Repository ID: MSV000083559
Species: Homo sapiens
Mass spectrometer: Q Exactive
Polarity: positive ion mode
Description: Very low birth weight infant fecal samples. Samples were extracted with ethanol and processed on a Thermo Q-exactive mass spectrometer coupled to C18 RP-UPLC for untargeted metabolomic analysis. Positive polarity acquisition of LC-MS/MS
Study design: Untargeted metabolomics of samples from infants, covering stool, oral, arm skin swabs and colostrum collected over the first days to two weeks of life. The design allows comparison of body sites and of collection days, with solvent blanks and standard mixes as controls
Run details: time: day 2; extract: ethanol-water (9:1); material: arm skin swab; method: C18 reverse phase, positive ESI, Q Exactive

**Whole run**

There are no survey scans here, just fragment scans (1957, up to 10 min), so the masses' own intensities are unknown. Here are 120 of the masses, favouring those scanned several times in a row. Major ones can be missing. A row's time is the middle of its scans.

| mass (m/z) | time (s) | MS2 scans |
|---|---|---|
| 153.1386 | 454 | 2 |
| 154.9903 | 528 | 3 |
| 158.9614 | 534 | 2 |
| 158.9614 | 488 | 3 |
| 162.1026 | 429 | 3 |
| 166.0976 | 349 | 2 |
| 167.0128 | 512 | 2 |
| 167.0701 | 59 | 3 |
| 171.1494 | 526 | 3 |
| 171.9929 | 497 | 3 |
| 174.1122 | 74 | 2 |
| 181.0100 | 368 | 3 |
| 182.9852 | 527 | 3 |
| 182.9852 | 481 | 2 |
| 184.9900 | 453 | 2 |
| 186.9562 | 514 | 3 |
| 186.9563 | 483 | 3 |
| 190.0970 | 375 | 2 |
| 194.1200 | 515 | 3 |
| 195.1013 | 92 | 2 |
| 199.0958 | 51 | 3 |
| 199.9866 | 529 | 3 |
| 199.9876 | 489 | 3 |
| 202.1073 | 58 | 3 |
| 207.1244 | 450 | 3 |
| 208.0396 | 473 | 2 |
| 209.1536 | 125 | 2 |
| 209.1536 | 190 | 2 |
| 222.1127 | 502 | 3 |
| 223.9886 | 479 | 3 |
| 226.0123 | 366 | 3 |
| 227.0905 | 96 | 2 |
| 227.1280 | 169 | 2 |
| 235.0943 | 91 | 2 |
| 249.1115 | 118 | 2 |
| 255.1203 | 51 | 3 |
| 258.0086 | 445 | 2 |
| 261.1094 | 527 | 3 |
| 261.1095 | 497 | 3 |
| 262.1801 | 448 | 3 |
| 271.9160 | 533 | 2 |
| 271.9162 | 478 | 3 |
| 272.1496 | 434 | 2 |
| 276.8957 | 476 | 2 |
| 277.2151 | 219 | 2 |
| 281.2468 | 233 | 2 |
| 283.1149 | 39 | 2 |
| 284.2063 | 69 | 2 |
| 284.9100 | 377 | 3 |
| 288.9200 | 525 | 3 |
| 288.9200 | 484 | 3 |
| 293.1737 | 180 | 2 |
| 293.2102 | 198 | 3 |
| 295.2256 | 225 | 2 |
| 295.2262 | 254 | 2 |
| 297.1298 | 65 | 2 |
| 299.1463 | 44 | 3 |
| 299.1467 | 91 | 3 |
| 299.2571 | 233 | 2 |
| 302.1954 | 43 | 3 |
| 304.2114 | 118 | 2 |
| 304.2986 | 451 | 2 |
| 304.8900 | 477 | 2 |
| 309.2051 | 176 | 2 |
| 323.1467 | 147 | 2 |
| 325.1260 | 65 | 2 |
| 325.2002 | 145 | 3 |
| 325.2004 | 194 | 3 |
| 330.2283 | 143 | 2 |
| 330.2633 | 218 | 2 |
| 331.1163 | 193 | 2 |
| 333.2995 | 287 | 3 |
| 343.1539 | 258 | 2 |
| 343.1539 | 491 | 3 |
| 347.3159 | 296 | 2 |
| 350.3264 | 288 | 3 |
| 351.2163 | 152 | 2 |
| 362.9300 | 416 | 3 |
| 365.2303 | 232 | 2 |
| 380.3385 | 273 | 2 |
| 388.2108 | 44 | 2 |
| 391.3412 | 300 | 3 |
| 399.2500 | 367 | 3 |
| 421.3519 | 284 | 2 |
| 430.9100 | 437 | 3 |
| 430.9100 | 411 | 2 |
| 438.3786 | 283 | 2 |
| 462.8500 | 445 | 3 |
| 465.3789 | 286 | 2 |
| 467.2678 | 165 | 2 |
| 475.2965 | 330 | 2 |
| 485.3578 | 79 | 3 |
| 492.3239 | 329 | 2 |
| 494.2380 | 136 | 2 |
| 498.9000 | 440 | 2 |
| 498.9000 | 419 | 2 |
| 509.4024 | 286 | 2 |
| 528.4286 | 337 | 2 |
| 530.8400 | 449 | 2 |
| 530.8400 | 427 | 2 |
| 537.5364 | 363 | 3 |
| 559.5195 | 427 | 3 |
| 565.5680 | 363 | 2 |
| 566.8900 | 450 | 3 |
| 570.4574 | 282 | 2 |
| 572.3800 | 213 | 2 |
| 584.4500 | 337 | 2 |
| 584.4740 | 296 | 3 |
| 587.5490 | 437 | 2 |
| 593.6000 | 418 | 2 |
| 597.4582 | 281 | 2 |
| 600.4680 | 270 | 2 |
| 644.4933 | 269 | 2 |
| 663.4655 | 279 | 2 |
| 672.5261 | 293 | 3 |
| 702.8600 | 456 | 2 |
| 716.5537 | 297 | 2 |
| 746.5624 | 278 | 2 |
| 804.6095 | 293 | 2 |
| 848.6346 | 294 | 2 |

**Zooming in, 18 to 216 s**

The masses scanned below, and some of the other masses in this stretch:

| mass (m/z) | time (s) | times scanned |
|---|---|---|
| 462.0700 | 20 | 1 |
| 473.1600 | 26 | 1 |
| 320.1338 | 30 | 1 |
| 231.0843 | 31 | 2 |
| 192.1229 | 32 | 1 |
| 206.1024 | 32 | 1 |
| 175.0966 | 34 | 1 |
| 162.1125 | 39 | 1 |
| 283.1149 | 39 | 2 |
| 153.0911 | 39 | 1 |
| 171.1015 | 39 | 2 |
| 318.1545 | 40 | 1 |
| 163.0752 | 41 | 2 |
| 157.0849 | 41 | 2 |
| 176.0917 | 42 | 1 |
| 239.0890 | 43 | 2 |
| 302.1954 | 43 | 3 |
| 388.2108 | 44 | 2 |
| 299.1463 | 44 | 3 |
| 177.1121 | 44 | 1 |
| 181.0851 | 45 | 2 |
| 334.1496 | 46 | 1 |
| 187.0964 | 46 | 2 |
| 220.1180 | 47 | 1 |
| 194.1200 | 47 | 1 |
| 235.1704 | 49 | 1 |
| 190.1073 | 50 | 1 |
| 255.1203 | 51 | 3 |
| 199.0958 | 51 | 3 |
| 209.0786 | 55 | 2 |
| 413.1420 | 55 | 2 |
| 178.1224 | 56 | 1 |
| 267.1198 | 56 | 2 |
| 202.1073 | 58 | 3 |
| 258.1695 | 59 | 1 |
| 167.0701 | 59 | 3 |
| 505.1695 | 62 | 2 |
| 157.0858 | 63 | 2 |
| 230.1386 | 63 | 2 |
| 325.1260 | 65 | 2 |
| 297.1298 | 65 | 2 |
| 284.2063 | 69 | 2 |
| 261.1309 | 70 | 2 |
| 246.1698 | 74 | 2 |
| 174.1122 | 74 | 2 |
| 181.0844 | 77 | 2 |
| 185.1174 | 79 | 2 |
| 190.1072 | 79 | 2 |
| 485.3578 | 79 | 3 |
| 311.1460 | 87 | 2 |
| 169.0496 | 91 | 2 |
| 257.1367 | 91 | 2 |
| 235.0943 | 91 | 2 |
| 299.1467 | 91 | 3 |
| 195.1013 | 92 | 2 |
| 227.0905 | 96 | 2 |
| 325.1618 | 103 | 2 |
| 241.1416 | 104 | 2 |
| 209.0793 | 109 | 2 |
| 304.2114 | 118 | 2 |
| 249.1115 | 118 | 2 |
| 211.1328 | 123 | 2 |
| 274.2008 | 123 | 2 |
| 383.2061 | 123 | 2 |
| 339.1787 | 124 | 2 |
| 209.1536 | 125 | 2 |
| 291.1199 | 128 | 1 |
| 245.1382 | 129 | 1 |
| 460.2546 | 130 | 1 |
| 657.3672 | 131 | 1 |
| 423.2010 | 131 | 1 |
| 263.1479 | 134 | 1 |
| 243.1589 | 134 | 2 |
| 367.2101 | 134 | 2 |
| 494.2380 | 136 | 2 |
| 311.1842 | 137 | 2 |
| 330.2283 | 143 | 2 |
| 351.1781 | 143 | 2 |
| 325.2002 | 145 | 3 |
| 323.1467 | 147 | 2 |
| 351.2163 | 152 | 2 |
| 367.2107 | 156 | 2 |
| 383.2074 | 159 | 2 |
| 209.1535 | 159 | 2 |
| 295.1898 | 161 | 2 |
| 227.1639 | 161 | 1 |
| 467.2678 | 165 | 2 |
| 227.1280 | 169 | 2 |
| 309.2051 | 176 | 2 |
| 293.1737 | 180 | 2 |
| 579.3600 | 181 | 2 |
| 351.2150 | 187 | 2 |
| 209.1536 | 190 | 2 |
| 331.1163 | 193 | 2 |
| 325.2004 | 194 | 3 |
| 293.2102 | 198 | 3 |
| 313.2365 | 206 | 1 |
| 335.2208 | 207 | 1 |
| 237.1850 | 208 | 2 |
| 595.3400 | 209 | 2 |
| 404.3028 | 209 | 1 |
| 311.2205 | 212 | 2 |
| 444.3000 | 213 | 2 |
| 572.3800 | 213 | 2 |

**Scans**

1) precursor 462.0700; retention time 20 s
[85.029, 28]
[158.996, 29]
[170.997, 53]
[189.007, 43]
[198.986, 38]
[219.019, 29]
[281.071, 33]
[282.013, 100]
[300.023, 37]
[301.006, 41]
Low-mass fragments fit 85.029 C4H5O2+.

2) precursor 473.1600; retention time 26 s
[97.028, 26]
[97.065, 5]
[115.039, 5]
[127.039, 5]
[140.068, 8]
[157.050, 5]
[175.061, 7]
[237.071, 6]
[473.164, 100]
Low-mass fragments fit 115.039 C5H7O3+, 97.065 C6H9O+.

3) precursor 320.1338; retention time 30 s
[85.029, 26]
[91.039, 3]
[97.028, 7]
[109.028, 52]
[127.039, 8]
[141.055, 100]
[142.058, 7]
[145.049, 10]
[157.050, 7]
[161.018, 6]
Likely formula C13H18O8 ([M+NH4]+, ion C13H22NO8+). Class: Organooxygen compounds.
Annotated peaks:
157.050 C7H9O4+ (C6H13NO4 lost)
145.049 C6H9O4+ (C7H13NO4 lost)
141.055 C7H9O3+ (C6H13NO5 lost)
127.039 C6H7O3+ (C7H15NO5 lost)
109.028 C6H5O2+
97.028 C5H5O2+
85.029 C4H5O2+
Candidates for C13H18O8 [M+NH4]+, with the chance of each:
Methoxybenzenediol + O-Hex, COc1cc(O)ccc1OC1OC(CO)C(O)C(O)C1O (0.26)
COc1cc(O)cc(OC2OC(CO)C(O)C(O)C2O)c1 (0.13)
Tachioside, COc1cc(OC2OC(CO)C(O)C(O)C2O)ccc1O (0.12)
COc1ccc(O)c(OC2OC(CO)C(O)C(O)C2O)c1 (0.07)
COc1c(O)cccc1OC1OC(CO)C(O)C(O)C1O (0.06)
other (0.36)

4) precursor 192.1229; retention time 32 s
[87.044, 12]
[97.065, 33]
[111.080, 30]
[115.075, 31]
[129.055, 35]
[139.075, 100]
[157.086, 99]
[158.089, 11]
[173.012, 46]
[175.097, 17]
Likely formula C8H14O4 ([M+NH4]+, ion C8H18NO4+).
Annotated peaks:
175.097 C8H15O4+ (NH3 lost)
157.086 C8H13O3+ (H2O + NH3 lost)
139.075 C8H11O2+ (2 H2O + NH3 lost)
129.055 C6H9O3+
115.075 C6H11O2+ (C2H7NO2 lost)
111.080 C7H11O+
97.065 C6H9O+
87.044 C4H7O2+ (C4H11NO2 lost)

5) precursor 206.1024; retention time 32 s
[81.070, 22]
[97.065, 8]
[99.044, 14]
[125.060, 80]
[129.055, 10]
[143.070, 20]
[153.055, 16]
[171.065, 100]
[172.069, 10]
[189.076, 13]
Likely formula C8H12O5 ([M+NH4]+, ion C8H16NO5+).
Annotated peaks:
189.076 C8H13O5+ (NH3 lost)
171.065 C8H11O4+ (H2O + NH3 lost)
153.055 C8H9O3+ (2 H2O + NH3 lost)
143.070 C7H11O3+ (CH5NO2 lost)
129.055 C6H9O3+ (C2H7NO2 lost)
125.060 C7H9O2+
99.044 C5H7O2+ (C3H9NO3 lost)
97.065 C6H9O+ (C2H7NO4 lost)
81.070 C6H9+ (C2H7NO5 lost)

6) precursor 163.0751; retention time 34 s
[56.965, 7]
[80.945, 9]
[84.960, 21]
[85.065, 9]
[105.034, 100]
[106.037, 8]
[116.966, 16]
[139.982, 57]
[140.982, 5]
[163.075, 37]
Composition C10H11O2+; not identified further.
Annotated peaks:
163.075 precursor
105.034 C7H5O+ (C3H6O lost)

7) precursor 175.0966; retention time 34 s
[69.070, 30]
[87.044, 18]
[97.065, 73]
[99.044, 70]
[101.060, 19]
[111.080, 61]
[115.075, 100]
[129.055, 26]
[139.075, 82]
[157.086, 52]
Elutes with scan 4, and the two masses fit one molecule, C8H14O4, as [M+NH4]+ there and [M+H]+ here. The ion is then C8H15O4+.
Annotated peaks:
157.086 C8H13O3+ (H2O lost)
139.075 C8H11O2+ (2 H2O lost)
129.055 C6H9O3+ (C2H6O lost)
115.075 C6H11O2+ (C2H4O2 lost)
111.080 C7H11O+ (CH2O2 + H2O lost)
101.060 C5H9O2+ (C3H6O2 lost)
99.044 C5H7O2+ (C3H8O2 lost)
97.065 C6H9O+ (C2H6O3 lost)
87.044 C4H7O2+ (C4H8O2 lost)
69.070 C5H9+ (C3H6O4 lost)

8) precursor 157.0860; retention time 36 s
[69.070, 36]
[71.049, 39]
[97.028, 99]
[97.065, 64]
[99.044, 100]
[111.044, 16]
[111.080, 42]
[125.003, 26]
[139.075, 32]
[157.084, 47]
Composition C8H13O3+; not identified further.
Annotated peaks:
139.075 C8H11O2+ (H2O lost)
111.080 C7H11O+ (CH2O2 lost)
111.044 C6H7O2+ (C2H6O lost)
99.044 C5H7O2+ (C3H6O lost)
97.065 C6H9O+ (C2H4O2 lost)
97.028 C5H5O2+ (C3H8O lost)
71.049 C4H7O+ (C4H6O2 lost)
69.070 C5H9+ (C3H4O3 lost)

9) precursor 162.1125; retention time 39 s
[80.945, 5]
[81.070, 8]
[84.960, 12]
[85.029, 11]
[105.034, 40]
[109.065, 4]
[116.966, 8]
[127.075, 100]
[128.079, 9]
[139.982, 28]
Likely formula C7H12O3 ([M+NH4]+, ion C7H16NO3+).
Annotated peaks:
127.075 C7H11O2+ (H2O + NH3 lost)
85.029 C4H5O2+
81.070 C6H9+

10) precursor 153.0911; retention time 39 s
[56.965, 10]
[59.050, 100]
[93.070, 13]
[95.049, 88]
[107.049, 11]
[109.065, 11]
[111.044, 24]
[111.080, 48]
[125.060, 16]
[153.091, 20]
Composition C9H13O2+; not identified further.
Annotated peaks:
153.091 precursor
125.060 C7H9O2+ (C2H4 lost)
111.080 C7H11O+ (C2H2O lost)
111.044 C6H7O2+ (C3H6 lost)
109.065 C7H9O+ (C2H4O lost)
107.049 C7H7O+ (C2H6O lost)
95.049 C6H7O+ (C3H6O lost)
93.070 C7H9+ (C2H4O2 lost)
59.050 C3H7O+ (C6H6O lost)

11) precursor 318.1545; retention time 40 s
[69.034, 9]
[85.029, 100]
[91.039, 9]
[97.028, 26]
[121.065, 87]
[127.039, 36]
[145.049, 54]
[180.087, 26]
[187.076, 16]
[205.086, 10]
Composition C14H24NO7+; not identified further.
Annotated peaks:
205.086 C12H13O3+
187.076 C12H11O2+
180.087 C6H14NO5+ (C8H10O2 lost)
145.049 C6H9O4+ (C8H15NO3 lost)
127.039 C6H7O3+ (C8H17NO4 lost)
121.065 C8H9O+ (C6H15NO6 lost)
97.028 C5H5O2+
91.039 C3H7O3+
85.029 C4H5O2+
69.034 C4H5O+

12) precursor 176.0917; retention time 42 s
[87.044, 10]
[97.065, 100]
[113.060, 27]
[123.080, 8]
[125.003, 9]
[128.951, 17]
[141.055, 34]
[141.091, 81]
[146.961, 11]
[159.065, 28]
Composition C7H14NO4+; not identified further.
Annotated peaks:
159.065 C7H11O4+ (NH3 lost)
141.055 C7H9O3+ (H2O + NH3 lost)
113.060 C6H9O2+ (CH5NO2 lost)
97.065 C6H9O+ (CH5NO3 lost)
87.044 C4H7O2+ (C3H7NO2 lost)

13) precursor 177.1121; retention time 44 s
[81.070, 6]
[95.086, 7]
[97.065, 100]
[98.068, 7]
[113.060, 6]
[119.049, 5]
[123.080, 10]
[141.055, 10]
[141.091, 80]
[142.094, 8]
Likely formula C8H16O4 ([M+H]+, ion C8H17O4+).
Annotated peaks:
141.091 C8H13O2+ (2 H2O lost)
113.060 C6H9O2+
97.065 C6H9O+
95.086 C7H11+
81.070 C6H9+
Candidates for C8H16O4 [M+H]+, with the chance of each:
CC(O)C1(O)CCC(O)OC1C (in silico) (0.18)
2,3-Dihydropyrenophorolic acid, CC(O)CCC(O)CCC(=O)O (0.04)
other (0.78)

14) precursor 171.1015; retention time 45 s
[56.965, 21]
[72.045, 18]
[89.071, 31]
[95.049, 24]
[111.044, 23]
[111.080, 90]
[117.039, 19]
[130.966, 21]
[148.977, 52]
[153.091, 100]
Likely formula C9H14O3 ([M+H]+, ion C9H15O3+).
Annotated peaks:
153.091 C9H13O2+ (H2O lost)
111.080 C7H11O+ (C2H4O2 lost)
111.044 C6H7O2+ (C3H8O lost)
95.049 C6H7O+ (C3H8O2 lost)

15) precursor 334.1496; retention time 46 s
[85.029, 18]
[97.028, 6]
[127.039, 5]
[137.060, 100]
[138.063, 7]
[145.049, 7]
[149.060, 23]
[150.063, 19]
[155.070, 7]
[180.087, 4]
C14H20O8, [M+NH4]+: 2-Hydroxy-4-(2-hydroxyethyl)phenyl-beta-D-glucopyranoside or an isomer (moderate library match). OCCc1ccc(OC2OC(CO)C(O)C(O)C2O)c(O)c1.
Annotated peaks:
180.087 C6H14NO5+ (C8H10O3 lost)
155.070 C8H11O3+ (C6H13NO5 lost)
145.049 C6H9O4+ (C8H15NO4 lost)
137.060 C8H9O2+ (C6H15NO6 lost)
127.039 C6H7O3+
85.029 C4H5O2+

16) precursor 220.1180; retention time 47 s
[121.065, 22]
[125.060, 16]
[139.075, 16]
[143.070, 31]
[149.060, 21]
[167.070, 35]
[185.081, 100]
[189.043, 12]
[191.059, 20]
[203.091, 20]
Likely formula C9H14O5 ([M+NH4]+, ion C9H18NO5+).
Annotated peaks:
203.091 C9H15O5+ (NH3 lost)
185.081 C9H13O4+ (H2O + NH3 lost)
167.070 C9H11O3+ (2 H2O + NH3 lost)
149.060 C9H9O2+
143.070 C7H11O3+ (C2H7NO2 lost)
139.075 C8H11O2+
125.060 C7H9O2+
121.065 C8H9O+
Candidates for C9H14O5 [M+NH4]+, with the chance of each:
3-hydroxy-4-(6-oxooxan-2-yl)butanoic acid, O=C(O)CC(O)CC1CCCC(=O)O1 (0.04)
4-oxononanedioic acid, O=C(O)CCCCC(=O)CCC(=O)O (0.04)
O=C(O)CCC1CCC(CC(=O)O)O1 (in silico) (0.03)
other (0.89)

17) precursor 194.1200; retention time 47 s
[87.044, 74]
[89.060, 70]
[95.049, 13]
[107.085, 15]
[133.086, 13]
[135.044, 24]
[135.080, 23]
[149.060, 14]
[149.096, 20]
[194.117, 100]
Composition C11H16NO2+; not identified further.
Annotated peaks:
194.117 precursor
149.096 C10H13O+ (CH3NO lost)
149.060 C9H9O2+ (C2H7N lost)
135.080 C9H11O+ (C2H5NO lost)
135.044 C8H7O2+ (C3H9N lost)
107.085 C8H11+ (C3H5NO2 lost)
95.049 C6H7O+ (C5H9NO lost)
87.044 C4H7O2+ (C7H9N lost)

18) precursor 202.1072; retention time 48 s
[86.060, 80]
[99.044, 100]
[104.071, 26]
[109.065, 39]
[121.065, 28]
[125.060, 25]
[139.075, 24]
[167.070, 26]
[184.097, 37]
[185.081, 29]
Composition C9H16NO4+; not identified further.
Annotated peaks:
185.081 C9H13O4+ (NH3 lost)
184.097 C9H14NO3+ (H2O lost)
167.070 C9H11O3+ (H2O + NH3 lost)
139.075 C8H11O2+ (CH5NO2 lost)
125.060 C7H9O2+ (C2H7NO2 lost)
121.065 C8H9O+
109.065 C7H9O+ (C2H7NO3 lost)
104.071 C4H10NO2+ (C5H6O2 lost)
99.044 C5H7O2+ (C4H9NO2 lost)
86.060 C4H8NO+ (C5H8O3 lost)

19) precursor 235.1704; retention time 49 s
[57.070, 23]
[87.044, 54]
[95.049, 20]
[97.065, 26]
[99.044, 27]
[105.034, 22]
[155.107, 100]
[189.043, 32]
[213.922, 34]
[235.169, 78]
Composition C15H23O2+; not identified further.
Annotated peaks:
235.169 precursor
155.107 C9H15O2+ (C6H8 lost)
105.034 C7H5O+ (C8H18O lost)
99.044 C5H7O2+ (C10H16 lost)
97.065 C6H9O+ (C9H14O lost)
95.049 C6H7O+ (C9H16O lost)
87.044 C4H7O2+ (C11H16 lost)
57.070 C4H9+ (C11H14O2 lost)

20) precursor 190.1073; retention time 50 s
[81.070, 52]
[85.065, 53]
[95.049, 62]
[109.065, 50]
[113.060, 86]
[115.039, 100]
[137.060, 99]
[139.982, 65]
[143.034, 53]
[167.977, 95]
Likely formula C8H12O4 ([M+NH4]+, ion C8H16NO4+).
Annotated peaks:
137.060 C8H9O2+ (2 H2O + NH3 lost)
115.039 C5H7O3+ (C3H9NO lost)
113.060 C6H9O2+ (C2H7NO2 lost)
109.065 C7H9O+
95.049 C6H7O+
85.065 C5H9O+ (C3H7NO3 lost)
81.070 C6H9+ (C2H7NO4 lost)

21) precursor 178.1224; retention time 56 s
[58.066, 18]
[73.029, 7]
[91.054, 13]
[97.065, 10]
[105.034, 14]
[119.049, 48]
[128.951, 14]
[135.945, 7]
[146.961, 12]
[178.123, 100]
Composition C11H16NO+; not identified further.
Annotated peaks:
178.123 precursor
119.049 C8H7O+ (C3H9N lost)
105.034 C7H5O+ (C4H11N lost)
97.065 C6H9O+ (C5H7N lost)
91.054 C7H7+ (C4H9NO lost)
58.066 C3H8N+ (C8H8O lost)
Candidates for C11H16NO [M]+, with the chance of each:
trimethyl(phenacyl)azanium, C[N+](C)(C)CC(=O)c1ccccc1 (0.18)
other (0.82)

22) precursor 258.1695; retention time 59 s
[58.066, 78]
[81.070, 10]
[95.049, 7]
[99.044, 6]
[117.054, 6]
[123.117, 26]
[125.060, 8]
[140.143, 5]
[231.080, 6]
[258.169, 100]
Composition C13H24NO4+; not identified further.
Annotated peaks:
258.169 precursor
140.143 C9H18N+ (C4H6O4 lost)
125.060 C7H9O2+ (C6H15NO2 lost)
123.117 C9H15+ (C4H9NO4 lost)
117.054 C5H9O3+ (C8H15NO lost)
99.044 C5H7O2+ (C8H17NO2 lost)
95.049 C6H7O+ (C7H17NO3 lost)
81.070 C6H9+ (C7H15NO4 lost)
58.066 C3H8N+

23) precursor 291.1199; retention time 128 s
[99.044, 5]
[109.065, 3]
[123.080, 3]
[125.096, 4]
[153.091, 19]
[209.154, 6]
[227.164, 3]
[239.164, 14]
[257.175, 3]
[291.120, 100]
Likely formula C14H20O5 ([M+Na]+, ion C14H20NaO5+).
Annotated peaks:
291.120 precursor
153.091 C9H13O2+ (C5H7NaO3 lost)
125.096 C8H13O+ (C6H7NaO4 lost)
109.065 C7H9O+ (C7H11NaO4 lost)
99.044 C5H7O2+ (C9H13NaO3 lost)

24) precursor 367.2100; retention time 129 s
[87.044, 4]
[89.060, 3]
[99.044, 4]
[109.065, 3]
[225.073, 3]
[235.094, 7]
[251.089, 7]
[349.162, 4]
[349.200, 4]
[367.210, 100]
Likely formula C20H30O6 ([M+H]+, ion C20H31O6+). A better scan would help confirm this.
Annotated peaks:
367.210 precursor
349.200 C20H29O5+ (H2O lost)
109.065 C7H9O+
99.044 C5H7O2+
89.060 C4H9O2+
87.044 C4H7O2+

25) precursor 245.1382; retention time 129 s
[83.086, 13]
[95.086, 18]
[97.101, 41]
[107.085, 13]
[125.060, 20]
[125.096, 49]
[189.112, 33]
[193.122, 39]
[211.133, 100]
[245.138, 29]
Composition C12H21O5+; not identified further.
Annotated peaks:
245.138 precursor
189.112 C9H17O4+ (C3H4O lost)
125.096 C8H13O+ (C4H8O4 lost)
125.060 C7H9O2+ (C5H12O3 lost)
107.085 C8H11+ (C4H10O5 lost)
97.101 C7H13+ (C5H8O5 lost)
95.086 C7H11+ (C5H10O5 lost)
83.086 C6H11+ (C6H10O5 lost)

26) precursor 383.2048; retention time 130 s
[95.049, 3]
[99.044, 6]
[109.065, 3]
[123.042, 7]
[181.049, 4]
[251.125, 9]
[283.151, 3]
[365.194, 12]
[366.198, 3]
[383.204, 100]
Likely formula C18H32O7 ([M+Na]+, ion C18H32NaO7+).
Annotated peaks:
383.204 precursor
365.194 C18H30NaO6+ (H2O lost)
283.151 C13H24NaO5+ (C5H8O2 lost)
251.125 C12H20NaO4+ (C6H12O3 lost)
181.049 C9H9O4+
123.042 C5H8NaO2+
109.065 C7H9O+
99.044 C5H7O2+
95.049 C6H7O+

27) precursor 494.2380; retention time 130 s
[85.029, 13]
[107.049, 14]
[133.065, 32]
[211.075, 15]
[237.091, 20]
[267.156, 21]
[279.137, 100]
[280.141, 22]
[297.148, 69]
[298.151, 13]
Likely formula C25H32O9 ([M+NH4]+, ion C25H36NO9+).
Annotated peaks:
297.148 C19H21O3+ (C6H15NO6 lost)
237.091 C16H13O2+
211.075 C14H11O2+
133.065 C9H9O+
107.049 C7H7O+
85.029 C4H5O2+

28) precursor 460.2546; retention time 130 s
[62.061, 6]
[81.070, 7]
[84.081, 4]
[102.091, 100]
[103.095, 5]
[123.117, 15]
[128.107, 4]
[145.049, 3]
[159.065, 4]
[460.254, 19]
Ion formula probably C22H38NO9+. A better scan would help confirm this.
Annotated peaks:
460.254 precursor
128.107 C7H14NO+
123.117 C9H15+
102.091 C5H12NO+
81.070 C6H9+
62.061 C2H8NO+

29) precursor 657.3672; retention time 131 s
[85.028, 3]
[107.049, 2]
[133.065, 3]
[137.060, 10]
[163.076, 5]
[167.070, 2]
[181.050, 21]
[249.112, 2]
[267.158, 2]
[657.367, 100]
[M+Na]+ of C28H58O15, probably HO-PEG14-OH, OCCOCCOCCOCCOCCOCCOCCOCCOCCOCCOCCOCCOCCOCCO. A better scan would help confirm this.
Annotated peaks:
657.367 precursor
249.112 C14H17O4+
181.050 C9H9O4+
167.070 C9H11O3+
163.076 C10H11O2+
137.060 C8H9O2+
133.065 C9H9O+
107.049 C7H7O+
85.028 C4H5O2+
Candidates for C28H58O15 [M+Na]+, with the chance of each:
HO-PEG14-OH, OCCOCCOCCOCCOCCOCCOCCOCCOCCOCCOCCOCCOCCOCCO (0.72)
other (0.28)

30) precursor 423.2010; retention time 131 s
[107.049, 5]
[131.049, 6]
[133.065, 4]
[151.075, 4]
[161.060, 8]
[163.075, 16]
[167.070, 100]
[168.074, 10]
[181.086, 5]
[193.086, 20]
[M+H]+ of C22H30O8; best candidate, uncertain: 5,5'-Dimethoxysecoisolariciresinol, COc1cc(CC(CO)C(CO)Cc2cc(OC)c(O)c(OC)c2)cc(OC)c1O. Class: Dibenzylbutane lignans.
Annotated peaks:
193.086 C11H13O3+
181.086 C10H13O3+
167.070 C9H11O3+
163.075 C10H11O2+
161.060 C10H9O2+
131.049 C9H7O+
107.049 C7H7O+
Candidates for C22H30O8 [M+H]+, with the chance of each:
5,5'-Dimethoxysecoisolariciresinol, COc1cc(CC(CO)C(CO)Cc2cc(OC)c(O)c(OC)c2)cc(OC)c1O (0.56)
COc1cc(CC(O)C(O)CC(O)CCc2cc(OC)c(O)c(OC)c2)ccc1O (0.04)
other (0.40)

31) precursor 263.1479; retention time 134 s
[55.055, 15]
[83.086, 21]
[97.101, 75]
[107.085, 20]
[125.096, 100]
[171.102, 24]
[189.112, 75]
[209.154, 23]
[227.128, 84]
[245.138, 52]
[M+H]+ of C12H22O6. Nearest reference: MG 9:1;O2; the fit is partial.
Annotated peaks:
245.138 C12H21O5+ (H2O lost)
227.128 C12H19O4+ (2 H2O lost)
189.112 C9H17O4+ (C3H6O2 lost)
171.102 C9H15O3+ (C3H8O3 lost)
125.096 C8H13O+ (C4H10O5 lost)
107.085 C8H11+
97.101 C7H13+ (C5H10O6 lost)
83.086 C6H11+ (C6H12O6 lost)
55.055 C4H7+

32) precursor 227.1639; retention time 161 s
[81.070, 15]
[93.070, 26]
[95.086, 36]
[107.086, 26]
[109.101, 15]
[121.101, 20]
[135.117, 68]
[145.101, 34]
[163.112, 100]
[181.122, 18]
Likely formula C13H22O3 ([M+H]+, ion C13H23O3+).
Annotated peaks:
181.122 C11H17O2+ (C2H6O lost)
163.112 C11H15O+
145.101 C11H13+
135.117 C10H15+ (C3H8O3 lost)
121.101 C9H13+ (C4H10O3 lost)
109.101 C8H13+ (C5H10O3 lost)
107.086 C8H11+ (C5H12O3 lost)
95.086 C7H11+ (C6H12O3 lost)
93.070 C7H9+ (C6H14O3 lost)
81.070 C6H9+ (C7H14O3 lost)

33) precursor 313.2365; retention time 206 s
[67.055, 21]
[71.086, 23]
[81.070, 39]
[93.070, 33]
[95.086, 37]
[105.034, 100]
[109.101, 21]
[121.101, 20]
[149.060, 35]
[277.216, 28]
Composition C18H33O4+; not identified further.
Annotated peaks:
277.216 C18H29O2+ (2 H2O lost)
149.060 C9H9O2+
121.101 C9H13+ (C9H20O4 lost)
109.101 C8H13+
105.034 C7H5O+
95.086 C7H11+
93.070 C7H9+
81.070 C6H9+
71.086 C5H11+
67.055 C5H7+

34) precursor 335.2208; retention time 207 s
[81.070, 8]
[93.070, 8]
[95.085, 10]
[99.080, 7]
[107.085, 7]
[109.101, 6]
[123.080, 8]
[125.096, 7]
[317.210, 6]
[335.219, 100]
Composition C18H32NaO4+; not identified further. This ion alone may not settle the call.
Annotated peaks:
335.219 precursor
317.210 C18H30NaO3+ (H2O lost)
125.096 C8H13O+
109.101 C8H13+
107.085 C8H11+
99.080 C6H11O+
95.085 C7H11+
93.070 C7H9+
81.070 C6H9+

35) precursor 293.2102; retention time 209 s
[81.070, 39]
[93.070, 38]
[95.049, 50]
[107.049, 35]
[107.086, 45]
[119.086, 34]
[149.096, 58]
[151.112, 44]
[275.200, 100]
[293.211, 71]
Composition C18H29O3+; not identified further.
Annotated peaks:
293.211 precursor
275.200 C18H27O2+ (H2O lost)
151.112 C10H15O+ (C8H14O2 lost)
149.096 C10H13O+ (C8H16O2 lost)
119.086 C9H11+ (C9H18O3 lost)
107.086 C8H11+ (C10H18O3 lost)
107.049 C7H7O+ (C11H22O2 lost)
95.049 C6H7O+ (C12H22O2 lost)
93.070 C7H9+
81.070 C6H9+

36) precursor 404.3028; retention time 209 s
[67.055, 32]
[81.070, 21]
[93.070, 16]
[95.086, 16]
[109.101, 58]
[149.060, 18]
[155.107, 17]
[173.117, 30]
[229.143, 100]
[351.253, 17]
Likely formula C21H38O6 ([M+NH4]+, ion C21H42NO6+).
Annotated peaks:
351.253 C21H35O4+ (2 H2O + NH3 lost)
229.143 C12H21O4+ (C9H21NO2 lost)
173.117 C9H17O3+
155.107 C9H15O2+
149.060 C9H9O2+
109.101 C8H13+
95.086 C7H11+
93.070 C7H9+
81.070 C6H9+
67.055 C5H7+

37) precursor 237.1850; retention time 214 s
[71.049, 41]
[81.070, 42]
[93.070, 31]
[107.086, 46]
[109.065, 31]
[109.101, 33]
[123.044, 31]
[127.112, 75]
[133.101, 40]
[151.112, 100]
Composition C15H25O2+; not identified further.
Annotated peaks:
151.112 C10H15O+ (C5H10O lost)
133.101 C10H13+ (C5H12O2 lost)
127.112 C8H15O+ (C7H10O lost)
123.044 C7H7O2+ (C8H18 lost)
109.101 C8H13+ (C7H12O2 lost)
109.065 C7H9O+ (C8H16O lost)
107.086 C8H11+ (C7H14O2 lost)
93.070 C7H9+ (C8H16O2 lost)
81.070 C6H9+ (C9H16O2 lost)
71.049 C4H7O+ (C11H18O lost)

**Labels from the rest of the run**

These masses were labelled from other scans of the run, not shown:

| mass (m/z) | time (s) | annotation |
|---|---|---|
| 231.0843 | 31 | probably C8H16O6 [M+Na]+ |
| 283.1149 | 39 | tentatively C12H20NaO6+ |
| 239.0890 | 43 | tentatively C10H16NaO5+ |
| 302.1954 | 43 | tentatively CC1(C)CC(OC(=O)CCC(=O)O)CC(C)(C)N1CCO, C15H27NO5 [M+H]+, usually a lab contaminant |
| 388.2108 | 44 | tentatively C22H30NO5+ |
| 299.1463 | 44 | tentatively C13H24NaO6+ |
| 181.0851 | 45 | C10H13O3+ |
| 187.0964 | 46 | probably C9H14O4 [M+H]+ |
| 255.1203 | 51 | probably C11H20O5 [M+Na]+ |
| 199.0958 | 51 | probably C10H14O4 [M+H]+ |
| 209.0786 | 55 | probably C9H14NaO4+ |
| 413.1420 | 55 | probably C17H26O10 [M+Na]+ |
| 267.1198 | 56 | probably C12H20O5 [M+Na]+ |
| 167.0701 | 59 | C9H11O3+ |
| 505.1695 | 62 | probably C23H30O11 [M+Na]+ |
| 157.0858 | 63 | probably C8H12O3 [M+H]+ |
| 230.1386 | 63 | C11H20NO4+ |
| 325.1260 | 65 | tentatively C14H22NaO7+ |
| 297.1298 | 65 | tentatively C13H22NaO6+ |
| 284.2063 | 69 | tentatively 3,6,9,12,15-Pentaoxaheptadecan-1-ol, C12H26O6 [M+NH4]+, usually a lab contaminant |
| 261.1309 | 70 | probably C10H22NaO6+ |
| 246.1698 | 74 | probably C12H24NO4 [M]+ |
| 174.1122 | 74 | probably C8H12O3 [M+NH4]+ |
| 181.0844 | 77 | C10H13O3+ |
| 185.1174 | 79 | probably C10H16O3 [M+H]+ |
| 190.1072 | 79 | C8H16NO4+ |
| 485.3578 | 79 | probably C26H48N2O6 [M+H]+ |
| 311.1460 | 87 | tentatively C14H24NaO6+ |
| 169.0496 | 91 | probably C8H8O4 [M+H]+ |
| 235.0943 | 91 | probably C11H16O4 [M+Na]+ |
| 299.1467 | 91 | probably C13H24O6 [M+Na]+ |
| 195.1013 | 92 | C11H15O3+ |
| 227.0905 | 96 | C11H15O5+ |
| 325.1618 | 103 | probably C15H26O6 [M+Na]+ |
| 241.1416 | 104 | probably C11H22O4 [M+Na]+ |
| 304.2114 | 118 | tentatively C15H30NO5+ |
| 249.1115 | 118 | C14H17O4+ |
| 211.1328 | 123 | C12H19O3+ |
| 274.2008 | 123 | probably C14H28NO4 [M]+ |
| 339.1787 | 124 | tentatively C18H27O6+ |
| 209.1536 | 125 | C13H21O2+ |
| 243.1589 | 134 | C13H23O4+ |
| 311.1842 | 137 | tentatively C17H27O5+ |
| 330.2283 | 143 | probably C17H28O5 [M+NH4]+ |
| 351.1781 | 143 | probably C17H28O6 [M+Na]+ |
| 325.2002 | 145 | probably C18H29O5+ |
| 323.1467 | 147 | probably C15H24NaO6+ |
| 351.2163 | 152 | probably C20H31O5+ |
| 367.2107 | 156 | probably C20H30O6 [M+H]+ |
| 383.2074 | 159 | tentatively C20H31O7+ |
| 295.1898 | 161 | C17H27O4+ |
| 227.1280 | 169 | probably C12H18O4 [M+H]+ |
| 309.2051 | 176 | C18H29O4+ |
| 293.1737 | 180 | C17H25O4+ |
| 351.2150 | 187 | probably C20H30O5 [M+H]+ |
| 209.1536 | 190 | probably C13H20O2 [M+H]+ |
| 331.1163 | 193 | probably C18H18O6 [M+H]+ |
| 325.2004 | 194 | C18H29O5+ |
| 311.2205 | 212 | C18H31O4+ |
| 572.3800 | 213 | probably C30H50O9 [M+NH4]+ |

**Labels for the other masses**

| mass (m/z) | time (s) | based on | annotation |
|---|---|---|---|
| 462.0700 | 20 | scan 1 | unknown |
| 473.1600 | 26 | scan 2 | unknown |
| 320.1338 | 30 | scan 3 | probably C13H18O8 [M+NH4]+ |
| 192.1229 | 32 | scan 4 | probably C8H14O4 [M+NH4]+ |
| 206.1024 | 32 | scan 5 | probably C8H12O5 [M+NH4]+ |
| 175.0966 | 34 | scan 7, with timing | probably [M+H]+ of the molecule that gives 192.1229 (C8H14O4) |
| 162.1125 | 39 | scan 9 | probably C7H12O3 [M+NH4]+ |
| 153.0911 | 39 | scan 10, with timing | probably [M+H-H2O]+ of the molecule that gives 171.1015 (C9H14O3) |
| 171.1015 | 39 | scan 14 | probably C9H14O3 [M+H]+ |
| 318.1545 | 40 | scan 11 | C14H24NO7+ |
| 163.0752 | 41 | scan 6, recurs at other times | C10H11O2+ (perhaps background, or a peak's tail) |
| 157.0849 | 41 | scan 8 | C8H13O3+ |
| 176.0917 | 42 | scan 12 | C7H14NO4+ |
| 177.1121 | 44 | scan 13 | probably C8H16O4 [M+H]+ |
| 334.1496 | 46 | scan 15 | tentatively 2-Hydroxy-4-(2-hydroxyethyl)phenyl-beta-D-glucopyranoside or an isomer, C14H20O8 [M+NH4]+ |
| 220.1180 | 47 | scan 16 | probably C9H14O5 [M+NH4]+ |
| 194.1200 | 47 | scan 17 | C11H16NO2+ |
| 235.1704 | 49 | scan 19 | C15H23O2+ |
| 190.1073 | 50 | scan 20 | probably C8H12O4 [M+NH4]+ |
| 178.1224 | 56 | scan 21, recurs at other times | C11H16NO+ (perhaps background, or a peak's tail) |
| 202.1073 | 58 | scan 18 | C9H16NO4+ |
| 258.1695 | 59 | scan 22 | C13H24NO4+ |
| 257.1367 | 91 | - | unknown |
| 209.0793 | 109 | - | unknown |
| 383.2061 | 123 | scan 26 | probably C18H32O7 [M+Na]+ |
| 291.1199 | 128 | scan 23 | probably C14H20O5 [M+Na]+ |
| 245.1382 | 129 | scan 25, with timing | probably [M+H-H2O]+ of the molecule that gives 263.1479 (tentatively MG 9:1;O2 or an isomer) |
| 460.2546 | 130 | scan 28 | tentatively C22H38NO9+ |
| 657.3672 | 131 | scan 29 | likely HO-PEG14-OH, C28H58O15 [M+Na]+, usually a lab contaminant |
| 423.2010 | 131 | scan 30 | tentatively 5,5'-Dimethoxysecoisolariciresinol, C22H30O8 [M+H]+ |
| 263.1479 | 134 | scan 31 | tentatively MG 9:1;O2 or an isomer, C12H22O6 [M+H]+ |
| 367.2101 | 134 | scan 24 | probably C20H30O6 [M+H]+ |
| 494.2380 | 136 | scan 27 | probably C25H32O9 [M+NH4]+ |
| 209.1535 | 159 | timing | probably [M+H-H2O]+ of the molecule that gives 227.1639 (C13H22O3) |
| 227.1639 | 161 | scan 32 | probably C13H22O3 [M+H]+ |
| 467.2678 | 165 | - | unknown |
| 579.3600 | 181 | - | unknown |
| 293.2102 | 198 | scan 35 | C18H29O3+ |
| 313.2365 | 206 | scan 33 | C18H33O4+ |
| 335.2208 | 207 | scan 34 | probably C18H32NaO4+ |
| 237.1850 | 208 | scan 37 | C15H25O2+ |
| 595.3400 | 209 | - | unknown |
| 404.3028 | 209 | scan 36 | probably C21H38O6 [M+NH4]+ |
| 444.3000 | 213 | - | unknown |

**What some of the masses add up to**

- At 32 s, 2 masses probably come from one molecule, C8H14O4: 192.1229 [M+NH4]+ and 175.0966 [M+H]+.
- At 39 s, 2 masses probably come from one molecule, C9H14O3: 171.1015 [M+H]+ and 153.0911 [M+H-H2O]+.
- At 134 s, 2 masses probably come from one molecule, tentatively MG 9:1;O2 or an isomer (C12H22O6): 263.1479 [M+H]+ and 245.1382 [M+H-H2O]+.
- At 161 s, 2 masses probably come from one molecule, C13H22O3: 227.1639 [M+H]+ and 209.1535 [M+H-H2O]+.